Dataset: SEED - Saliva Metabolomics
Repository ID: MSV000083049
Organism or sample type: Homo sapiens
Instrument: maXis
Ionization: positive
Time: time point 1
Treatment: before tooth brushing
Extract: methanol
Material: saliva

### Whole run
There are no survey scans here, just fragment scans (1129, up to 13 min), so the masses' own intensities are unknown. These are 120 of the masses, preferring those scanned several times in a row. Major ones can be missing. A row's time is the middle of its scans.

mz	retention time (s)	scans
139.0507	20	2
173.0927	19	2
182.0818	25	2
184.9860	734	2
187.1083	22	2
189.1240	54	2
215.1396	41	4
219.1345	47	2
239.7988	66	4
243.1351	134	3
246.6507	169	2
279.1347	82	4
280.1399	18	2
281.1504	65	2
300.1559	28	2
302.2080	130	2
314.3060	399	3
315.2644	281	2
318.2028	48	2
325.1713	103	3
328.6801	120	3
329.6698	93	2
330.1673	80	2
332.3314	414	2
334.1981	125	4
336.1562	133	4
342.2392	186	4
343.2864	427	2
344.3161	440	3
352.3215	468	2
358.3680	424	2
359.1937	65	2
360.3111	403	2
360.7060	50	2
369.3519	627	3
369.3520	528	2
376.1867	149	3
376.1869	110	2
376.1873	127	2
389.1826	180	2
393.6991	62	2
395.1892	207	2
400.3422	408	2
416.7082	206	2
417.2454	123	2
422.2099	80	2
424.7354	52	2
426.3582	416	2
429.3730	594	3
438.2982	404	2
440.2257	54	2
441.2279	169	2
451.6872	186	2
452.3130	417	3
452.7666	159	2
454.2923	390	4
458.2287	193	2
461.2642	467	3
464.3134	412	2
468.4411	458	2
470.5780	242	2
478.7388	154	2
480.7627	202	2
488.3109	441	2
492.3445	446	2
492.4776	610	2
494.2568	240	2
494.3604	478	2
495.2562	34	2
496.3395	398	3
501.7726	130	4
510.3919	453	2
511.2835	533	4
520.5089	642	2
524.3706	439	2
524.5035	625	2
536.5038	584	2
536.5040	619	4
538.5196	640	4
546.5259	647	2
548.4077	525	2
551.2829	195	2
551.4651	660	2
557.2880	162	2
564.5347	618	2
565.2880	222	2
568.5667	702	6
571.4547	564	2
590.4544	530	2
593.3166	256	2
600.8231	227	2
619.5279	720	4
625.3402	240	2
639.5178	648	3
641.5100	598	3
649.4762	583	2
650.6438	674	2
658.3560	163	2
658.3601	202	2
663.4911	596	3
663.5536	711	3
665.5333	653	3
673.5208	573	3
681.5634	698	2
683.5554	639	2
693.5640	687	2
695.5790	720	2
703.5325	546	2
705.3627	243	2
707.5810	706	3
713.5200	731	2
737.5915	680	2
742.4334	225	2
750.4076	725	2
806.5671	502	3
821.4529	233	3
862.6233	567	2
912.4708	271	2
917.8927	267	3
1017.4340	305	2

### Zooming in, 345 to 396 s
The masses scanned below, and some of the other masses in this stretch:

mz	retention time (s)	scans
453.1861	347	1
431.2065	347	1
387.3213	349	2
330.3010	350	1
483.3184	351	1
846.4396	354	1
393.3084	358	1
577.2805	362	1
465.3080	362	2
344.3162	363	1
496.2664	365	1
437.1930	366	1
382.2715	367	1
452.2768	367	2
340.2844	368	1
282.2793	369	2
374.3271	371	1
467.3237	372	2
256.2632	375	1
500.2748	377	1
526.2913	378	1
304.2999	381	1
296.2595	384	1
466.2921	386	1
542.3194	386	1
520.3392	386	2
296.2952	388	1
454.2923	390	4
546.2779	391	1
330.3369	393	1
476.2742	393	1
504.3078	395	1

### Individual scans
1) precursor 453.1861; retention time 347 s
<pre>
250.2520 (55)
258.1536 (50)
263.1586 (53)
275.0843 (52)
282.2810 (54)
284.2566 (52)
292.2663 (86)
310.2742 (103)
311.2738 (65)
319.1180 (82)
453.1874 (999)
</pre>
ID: Best ion formula, uncertain: C24H30NaO7+. This scan alone may not settle the call.

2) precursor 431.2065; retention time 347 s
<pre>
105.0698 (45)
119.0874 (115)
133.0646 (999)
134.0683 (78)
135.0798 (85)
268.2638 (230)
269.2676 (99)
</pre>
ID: Ion C24H31O7+, likely [M+H]+ of C24H30O7; structure open. This scan alone may not settle the call. Confidence 0.86.
Annotated peaks: 133.0646 C9H9O+ | 105.0698 C8H9+

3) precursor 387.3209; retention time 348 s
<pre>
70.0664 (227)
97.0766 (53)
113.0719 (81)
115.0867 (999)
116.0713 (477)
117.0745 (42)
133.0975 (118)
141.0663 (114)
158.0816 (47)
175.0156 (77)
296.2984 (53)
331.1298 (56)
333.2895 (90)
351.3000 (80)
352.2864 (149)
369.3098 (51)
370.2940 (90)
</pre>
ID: Tentatively 3-hydroxyhexadecanoyl ornithine, CCCCCCCCCCCCCC(O)CC(=O)NC(CCCN)C(=O)O or a related isomer (C21H42N2O4, [M+H]+). Confidence 0.59.
Annotated peaks: 352.2864 C21H38NO3+ loss of H2O + NH3 | 351.3000 C21H39N2O2+ loss of 2 H2O | 333.2895 C21H37N2O+ loss of 3 H2O | 158.0816 C7H12NO3+ | 141.0663 C6H9N2O2+ | 133.0975 C5H13N2O2+ | 116.0713 C5H10NO2+ | 115.0867 C5H11N2O+ | 113.0719 C5H9N2O+ | 97.0766 C5H9N2+

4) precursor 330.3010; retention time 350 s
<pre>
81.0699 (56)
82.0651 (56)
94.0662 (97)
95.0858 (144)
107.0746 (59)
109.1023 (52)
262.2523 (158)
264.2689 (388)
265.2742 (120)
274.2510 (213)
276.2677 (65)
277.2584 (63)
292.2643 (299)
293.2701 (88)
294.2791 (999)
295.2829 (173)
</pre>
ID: Ion C19H40NO3+, likely [M+H]+ of C19H39NO3; structure open. Confidence 0.94.
Annotated peaks: 294.2791 C19H36NO+ loss of 2 H2O | 264.2689 C18H34N+ | 262.2523 C18H32N+ | 109.1023 C8H13+ | 95.0858 C7H11+ | 94.0662 C6H8N+ | 82.0651 C5H8N+ | 81.0699 C6H9+
Ranked candidates for C19H39NO3 [M+H]+: CC(C)CCC(O)CCCCCCCCCC1NC(CO)C1O: 5% | Penaresidin B, CC(C)CC(O)CCCCCCCCCCC1NC(CO)C1O: 5% | CCC(C)CC(O)CCCCCCCCCC1NC(CO)C1O: 3% | Penaresidin A, CCC(C)C(O)CCCCCCCCCCC1NC(CO)C1O: 3% | not listed: 84%

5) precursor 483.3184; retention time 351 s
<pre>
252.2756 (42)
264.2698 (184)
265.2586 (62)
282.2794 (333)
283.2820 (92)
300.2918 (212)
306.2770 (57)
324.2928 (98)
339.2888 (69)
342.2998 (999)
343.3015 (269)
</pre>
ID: Likely the lipid PE-Cer 20:0;O3 (C22H47N2O7P, [M+H]+). Confidence 0.78.
Annotated peaks: 342.2998 C20H40NO3+ | 339.2888 C21H39O3+ | 300.2918 C18H38NO2+ | 282.2794 C18H36NO+ | 264.2698 C18H34N+

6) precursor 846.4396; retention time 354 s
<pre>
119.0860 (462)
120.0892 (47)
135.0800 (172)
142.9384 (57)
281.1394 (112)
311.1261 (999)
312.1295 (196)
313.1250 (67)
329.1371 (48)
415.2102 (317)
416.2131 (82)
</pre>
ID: Best ion formula, uncertain: C48H64NO12+. This ion alone may not settle the call.

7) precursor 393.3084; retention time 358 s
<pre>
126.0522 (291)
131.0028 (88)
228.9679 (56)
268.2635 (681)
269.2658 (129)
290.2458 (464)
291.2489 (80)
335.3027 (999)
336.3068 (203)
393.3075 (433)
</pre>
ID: [M+Na]+ of C21H42N2O3; probably Myristamidopropyl betaine, CCCCCCCCCCCCCC(=O)NCCC[N+](C)(C)CC(=O)[O-] or a near isomer. Confidence 0.71.
Annotated peaks: 393.3075 C21H42N2NaO3+ (precursor) | 335.3027 C19H40N2NaO+ loss of C2H2O2 | 290.2458 C17H33NNaO+ | 268.2635 C17H34NO+ | 126.0522 C4H9NNaO2+

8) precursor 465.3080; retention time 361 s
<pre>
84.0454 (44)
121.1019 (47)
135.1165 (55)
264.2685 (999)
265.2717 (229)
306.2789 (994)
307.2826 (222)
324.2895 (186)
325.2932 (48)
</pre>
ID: Likely the lipid PE-Cer 20:1;O2 (C22H45N2O6P, [M+H]+). Confidence 0.86.
Annotated peaks: 324.2895 C20H38NO2+ | 306.2789 C20H36NO+ | 264.2685 C18H34N+ | 135.1165 C10H15+ | 121.1019 C9H13+ | 84.0454 C4H6NO+

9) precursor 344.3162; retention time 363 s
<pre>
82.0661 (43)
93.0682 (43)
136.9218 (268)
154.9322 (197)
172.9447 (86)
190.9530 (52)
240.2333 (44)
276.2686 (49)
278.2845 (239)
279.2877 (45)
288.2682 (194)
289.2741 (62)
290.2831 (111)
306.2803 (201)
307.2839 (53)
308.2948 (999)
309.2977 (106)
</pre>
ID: Ion C20H42NO3+, likely [M+H]+ of C20H41NO3; structure open. Confidence 0.94.
Annotated peaks: 308.2948 C20H38NO+ loss of 2 H2O | 278.2845 C19H36N+ | 276.2686 C19H34N+ | 240.2333 C15H30NO+ | 82.0661 C5H8N+

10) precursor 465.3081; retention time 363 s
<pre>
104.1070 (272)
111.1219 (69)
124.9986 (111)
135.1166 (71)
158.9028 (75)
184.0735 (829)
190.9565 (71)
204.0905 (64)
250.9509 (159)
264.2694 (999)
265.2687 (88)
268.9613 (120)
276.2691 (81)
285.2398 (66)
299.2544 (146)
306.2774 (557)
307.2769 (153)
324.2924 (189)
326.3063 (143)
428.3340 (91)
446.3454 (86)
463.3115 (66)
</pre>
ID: The ion is C22H46N2O6P+. Confidence 0.97.
Annotated peaks: 326.3063 C20H40NO2+ | 324.2924 C20H38NO2+ | 276.2691 C19H34N+ | 264.2694 C18H34N+ | 184.0735 C5H15NO4P+ | 135.1166 C10H15+ | 124.9986 C4HN2O3+ | 104.1070 C5H14NO+

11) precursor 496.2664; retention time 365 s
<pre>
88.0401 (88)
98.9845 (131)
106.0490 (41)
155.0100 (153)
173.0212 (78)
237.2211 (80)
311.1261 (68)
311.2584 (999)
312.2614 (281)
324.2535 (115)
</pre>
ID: Tentatively the lipid LPS 16:1 (C22H42NO9P, [M+H]+). Confidence 0.64.
Annotated peaks: 324.2535 C19H34NO3+ | 311.2584 C19H35O3+ | 311.1261 C12H24O7P+ | 237.2211 C16H29O+ | 173.0212 C3H10O6P+ | 155.0100 C3H8O5P+ | 98.9845 H4O4P+ | 88.0401 C3H6NO2+

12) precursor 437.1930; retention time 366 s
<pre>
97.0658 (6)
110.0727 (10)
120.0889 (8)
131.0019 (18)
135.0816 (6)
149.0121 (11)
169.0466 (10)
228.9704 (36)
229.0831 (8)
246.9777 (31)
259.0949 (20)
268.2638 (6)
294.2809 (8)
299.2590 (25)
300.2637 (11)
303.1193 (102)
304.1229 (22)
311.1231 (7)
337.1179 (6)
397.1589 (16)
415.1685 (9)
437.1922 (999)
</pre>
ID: Best ion formula, uncertain: C24H30NaO6+. Possibly formed in the source.

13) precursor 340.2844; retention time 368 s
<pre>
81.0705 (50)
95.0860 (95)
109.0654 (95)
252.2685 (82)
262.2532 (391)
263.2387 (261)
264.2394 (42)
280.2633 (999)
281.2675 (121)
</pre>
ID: The ion is C20H38NO3+. Confidence 1.00.
Annotated peaks: 280.2633 C18H34NO+ loss of C2H4O2 | 263.2387 C18H31O+ loss of C2H7NO2 | 262.2532 C18H32N+ loss of C2H6O3 | 252.2685 C17H34N+ loss of C3H4O3 | 109.0654 C7H9O+ | 95.0860 C7H11+ | 81.0705 C6H9+
Ranked candidates for C20H37NO3 [M+H]+: N-[(E,2S)-1-hydroxy-3-oxooctadec-4-en-2-yl]acetamide, CCCCCCCCCCCCCC=CC(=O)C(CO)NC(C)=O: 39% | N-(4-oxo-6-tridecyloxan-3-yl)acetamide, CCCCCCCCCCCCCC1CC(=O)C(NC(C)=O)CO1: 5% | CCCCCCCCCCCCCC=CC(=O)C(N)COC(C)=O (in silico): 3% | not listed: 53%

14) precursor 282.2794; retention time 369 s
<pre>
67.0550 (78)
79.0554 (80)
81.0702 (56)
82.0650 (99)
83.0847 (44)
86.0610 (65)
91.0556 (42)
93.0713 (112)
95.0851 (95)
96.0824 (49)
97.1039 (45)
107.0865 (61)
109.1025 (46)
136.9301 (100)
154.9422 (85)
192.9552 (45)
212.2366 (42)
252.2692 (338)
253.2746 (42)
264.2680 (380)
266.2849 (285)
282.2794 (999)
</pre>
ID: The ion is C18H36NO+. Confidence 1.00.
Annotated peaks: 282.2794 C18H36NO+ (precursor) | 264.2680 C18H34N+ loss of H2O | 252.2692 C17H34N+ loss of CH2O | 107.0865 C8H11+ | 95.0851 C7H11+ | 86.0610 C4H8NO+ | 82.0650 C5H8N+ | 81.0702 C6H9+ | 79.0554 C6H7+ | 67.0550 C5H7+

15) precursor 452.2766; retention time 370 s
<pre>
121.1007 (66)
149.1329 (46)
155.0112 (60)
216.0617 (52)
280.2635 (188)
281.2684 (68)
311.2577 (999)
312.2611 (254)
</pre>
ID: Level 3: LPE 16:1 | C21H42NO7P | [M+H]+.
Annotated peaks: 311.2577 C19H35O3+ | 280.2635 C18H34NO+ | 155.0112 C3H8O5P+ | 149.1329 C11H17+ | 121.1007 C9H13+

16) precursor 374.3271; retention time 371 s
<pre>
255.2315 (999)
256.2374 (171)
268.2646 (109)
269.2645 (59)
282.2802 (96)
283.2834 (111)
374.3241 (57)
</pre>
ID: Tentatively bis(2-hydroxyethyl)-methyl-(2-tetradecanoyloxyethyl)azanium, CCCCCCCCCCCCCC(=O)OCC[N+](C)(CCO)CCO or a related isomer (C21H44NO4, [M]+). Confidence 0.59.
Annotated peaks: 374.3241 C21H44NO4+ (precursor) | 282.2802 C18H36NO+ loss of C3H8O3 | 268.2646 C17H34NO+ | 255.2315 C16H31O2+

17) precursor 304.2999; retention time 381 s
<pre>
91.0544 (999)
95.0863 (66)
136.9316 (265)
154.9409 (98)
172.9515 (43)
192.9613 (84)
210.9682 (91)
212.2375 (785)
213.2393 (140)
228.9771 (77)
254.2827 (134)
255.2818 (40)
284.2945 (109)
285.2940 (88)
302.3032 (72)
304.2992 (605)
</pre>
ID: [M]+ of C21H38N; probably Benzododecinium, CCCCCCCCCCCC[N+](C)(C)Cc1ccccc1 or a near isomer. This scan alone may not settle the call. Confidence 0.90.
Annotated peaks: 304.2992 C21H38N+ (precursor) | 212.2375 C14H30N+ loss of C7H8 | 95.0863 C7H11+ | 91.0544 C7H7+

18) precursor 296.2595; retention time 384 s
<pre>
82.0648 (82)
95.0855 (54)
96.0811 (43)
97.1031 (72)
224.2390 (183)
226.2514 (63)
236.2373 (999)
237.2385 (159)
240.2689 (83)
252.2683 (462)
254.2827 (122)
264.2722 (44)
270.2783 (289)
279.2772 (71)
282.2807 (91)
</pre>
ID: Best ion formula, uncertain: C18H34NO2+. Confidence 0.76.
Annotated peaks: 252.2683 C17H34N+ loss of CO2 | 240.2689 C16H34N+ loss of C2O2 | 236.2373 C16H30N+ loss of C2H4O2 | 224.2390 C15H30N+ loss of C3H4O2 | 96.0811 C6H10N+ | 95.0855 C7H11+ | 82.0648 C5H8N+

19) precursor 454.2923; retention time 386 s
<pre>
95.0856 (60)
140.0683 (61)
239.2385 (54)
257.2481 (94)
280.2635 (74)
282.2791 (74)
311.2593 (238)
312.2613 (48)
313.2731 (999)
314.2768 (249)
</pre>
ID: Fragments are those of a lysophosphatidylethanolamine. Mass fits LPE 16:0, C21H44NO7P, as [M+H]+.
Annotated peaks: 313.2731 C19H37O3+ | 311.2593 C19H35O3+ | 282.2791 C18H36NO+ | 280.2635 C18H34NO+ | 257.2481 C16H33O2+ | 239.2385 C16H31O+ | 95.0856 C7H11+

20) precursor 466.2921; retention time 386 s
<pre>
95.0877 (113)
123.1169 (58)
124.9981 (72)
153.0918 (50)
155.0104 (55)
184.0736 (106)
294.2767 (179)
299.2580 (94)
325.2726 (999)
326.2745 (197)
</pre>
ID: The ion is C22H45NO7P+. This scan alone may not settle the call.

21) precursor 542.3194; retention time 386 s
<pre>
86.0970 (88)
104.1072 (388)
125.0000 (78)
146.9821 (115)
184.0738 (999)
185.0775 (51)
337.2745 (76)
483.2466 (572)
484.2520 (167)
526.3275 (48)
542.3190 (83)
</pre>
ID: The ion is C26H50NNaO7P+. Confidence 0.97.
Annotated peaks: 542.3190 C26H50NNaO7P+ (precursor) | 337.2745 C21H37O3+ | 146.9821 C2H5NaO4P+ | 104.1072 C5H14NO+ | 86.0970 C5H12N+

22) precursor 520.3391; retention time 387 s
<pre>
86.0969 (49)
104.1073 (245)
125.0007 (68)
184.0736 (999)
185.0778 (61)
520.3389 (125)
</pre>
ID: Level 3: LPC 18:2 | C26H50NO7P | [M+H]+.
Annotated peaks: 520.3389 C26H51NO7P+ (precursor) | 184.0736 C5H15NO4P+ | 125.0007 C2H6O4P+ | 104.1073 C5H14NO+ | 86.0969 C5H12N+

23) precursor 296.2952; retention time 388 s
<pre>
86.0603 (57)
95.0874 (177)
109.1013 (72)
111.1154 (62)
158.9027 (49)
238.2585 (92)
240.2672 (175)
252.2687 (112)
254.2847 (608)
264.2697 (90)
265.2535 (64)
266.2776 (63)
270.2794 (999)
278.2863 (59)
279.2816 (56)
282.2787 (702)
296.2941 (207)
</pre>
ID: Best ion formula, uncertain: C19H38NO+. This ion alone may not settle the call. Confidence 0.72.
Annotated peaks: 296.2941 C19H38NO+ (precursor) | 282.2787 C18H36NO+ loss of CH2 | 278.2863 C19H36N+ loss of H2O | 270.2794 C17H36NO+ loss of C2H2 | 265.2535 C18H33O+ loss of CH5N | 264.2697 C18H34N+ loss of CH4O | 254.2847 C17H36N+ loss of C2H2O | 252.2687 C17H34N+ loss of C2H4O | 109.1013 C8H13+ | 86.0603 C4H8NO+

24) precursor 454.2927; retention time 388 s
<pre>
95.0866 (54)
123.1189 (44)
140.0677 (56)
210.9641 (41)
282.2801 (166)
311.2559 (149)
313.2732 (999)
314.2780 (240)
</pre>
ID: Lipid: LPE 16:0 (C21H44NO7P, [M+H]+). Branching and the place of the chain on the backbone are not determined.
Annotated peaks: 313.2732 C19H37O3+ | 282.2801 C18H36NO+ | 95.0866 C7H11+

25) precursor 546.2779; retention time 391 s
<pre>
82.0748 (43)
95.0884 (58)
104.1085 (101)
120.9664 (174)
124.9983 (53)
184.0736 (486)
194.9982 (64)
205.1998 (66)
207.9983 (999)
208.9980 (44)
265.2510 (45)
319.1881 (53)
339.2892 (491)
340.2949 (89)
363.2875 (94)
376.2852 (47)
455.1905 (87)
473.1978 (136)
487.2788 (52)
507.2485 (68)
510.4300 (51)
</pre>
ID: Ion C24H46NNaO9P+, likely [M+Na]+ of C24H46NO9P; structure open. Confidence 0.93.
Annotated peaks: 363.2875 C21H40NaO3+ | 319.1881 C17H28NaO4+ | 265.2510 C16H34NaO+ | 207.9983 C3H8NNaO6P+

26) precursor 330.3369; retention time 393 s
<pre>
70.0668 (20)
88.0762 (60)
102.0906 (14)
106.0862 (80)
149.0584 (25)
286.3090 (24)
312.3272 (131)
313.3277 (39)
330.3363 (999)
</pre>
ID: The ion is C20H44NO2+. Confidence 1.00.
Annotated peaks: 330.3363 C20H44NO2+ (precursor) | 312.3272 C20H42NO+ loss of H2O

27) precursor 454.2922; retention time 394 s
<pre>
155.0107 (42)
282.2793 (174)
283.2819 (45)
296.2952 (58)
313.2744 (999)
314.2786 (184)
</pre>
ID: lysophosphatidylethanolamine; LPE 16:0; C21H44NO7P; [M+H]+.
Annotated peaks: 313.2744 C19H37O3+ | 296.2952 C19H38NO+ | 282.2793 C18H36NO+ | 155.0107 C3H8O5P+

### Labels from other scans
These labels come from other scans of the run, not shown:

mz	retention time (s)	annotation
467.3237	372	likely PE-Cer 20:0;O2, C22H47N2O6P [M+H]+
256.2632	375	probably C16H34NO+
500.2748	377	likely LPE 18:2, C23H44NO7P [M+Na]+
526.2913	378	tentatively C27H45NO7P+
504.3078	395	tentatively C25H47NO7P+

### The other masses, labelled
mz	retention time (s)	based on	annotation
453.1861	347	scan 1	tentatively C24H30NaO7+
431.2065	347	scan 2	probably C24H30O7 [M+H]+
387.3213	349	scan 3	tentatively 3-hydroxyhexadecanoyl ornithine or an isomer, C21H42N2O4 [M+H]+
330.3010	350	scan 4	probably C19H39NO3 [M+H]+
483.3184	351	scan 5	likely PE-Cer 20:0;O3, C22H47N2O7P [M+H]+
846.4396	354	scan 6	tentatively C48H64NO12+
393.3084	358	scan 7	likely Myristamidopropyl betaine or an isomer, C21H42N2O3 [M+Na]+, usually a lab contaminant
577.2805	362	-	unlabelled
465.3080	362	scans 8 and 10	likely PE-Cer 20:1;O2, C22H45N2O6P [M+H]+
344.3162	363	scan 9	probably C20H41NO3 [M+H]+
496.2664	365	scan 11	tentatively LPS 16:1, C22H42NO9P [M+H]+
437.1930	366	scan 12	tentatively C24H30NaO6+
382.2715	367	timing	probably [M+K]+ of the molecule that gives 344.3162 (C20H41NO3)
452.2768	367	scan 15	LPE 16:1, C21H42NO7P [M+H]+
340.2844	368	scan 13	C20H38NO3+
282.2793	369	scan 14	C18H36NO+
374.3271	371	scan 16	tentatively bis(2-hydroxyethyl)-methyl-(2-tetradecanoyloxyethyl)azanium or an isomer, C21H44NO4 [M]+, usually a lab contaminant
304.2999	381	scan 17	likely Benzododecinium or an isomer, C21H38N [M]+, usually a lab contaminant
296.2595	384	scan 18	tentatively C18H34NO2+
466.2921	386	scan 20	probably C22H45NO7P+
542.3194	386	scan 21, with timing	probably [M+Na]+ of the molecule that gives 520.3392 (LPC 18:2)
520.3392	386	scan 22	LPC 18:2, C26H50NO7P [M+H]+
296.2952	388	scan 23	tentatively C19H38NO+
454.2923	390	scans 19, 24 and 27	LPE 16:0, C21H44NO7P [M+H]+
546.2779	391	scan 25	probably C24H46NO9P [M+Na]+
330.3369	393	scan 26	C20H44NO2+
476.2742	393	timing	probably [M+Na]+ of the molecule that gives 454.2923 (LPE 16:0)

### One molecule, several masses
- At 363 s, 2 masses probably come from one molecule, C20H41NO3: 344.3162 [M+H]+ and 382.2715 [M+K]+.
- At 386 s, 2 masses probably come from one molecule, LPC 18:2 (C26H50NO7P): 520.3392 [M+H]+ and 542.3194 [M+Na]+.
- At 390 s, 2 masses probably come from one molecule, LPE 16:0 (C21H44NO7P): 454.2923 [M+H]+ and 476.2742 [M+Na]+.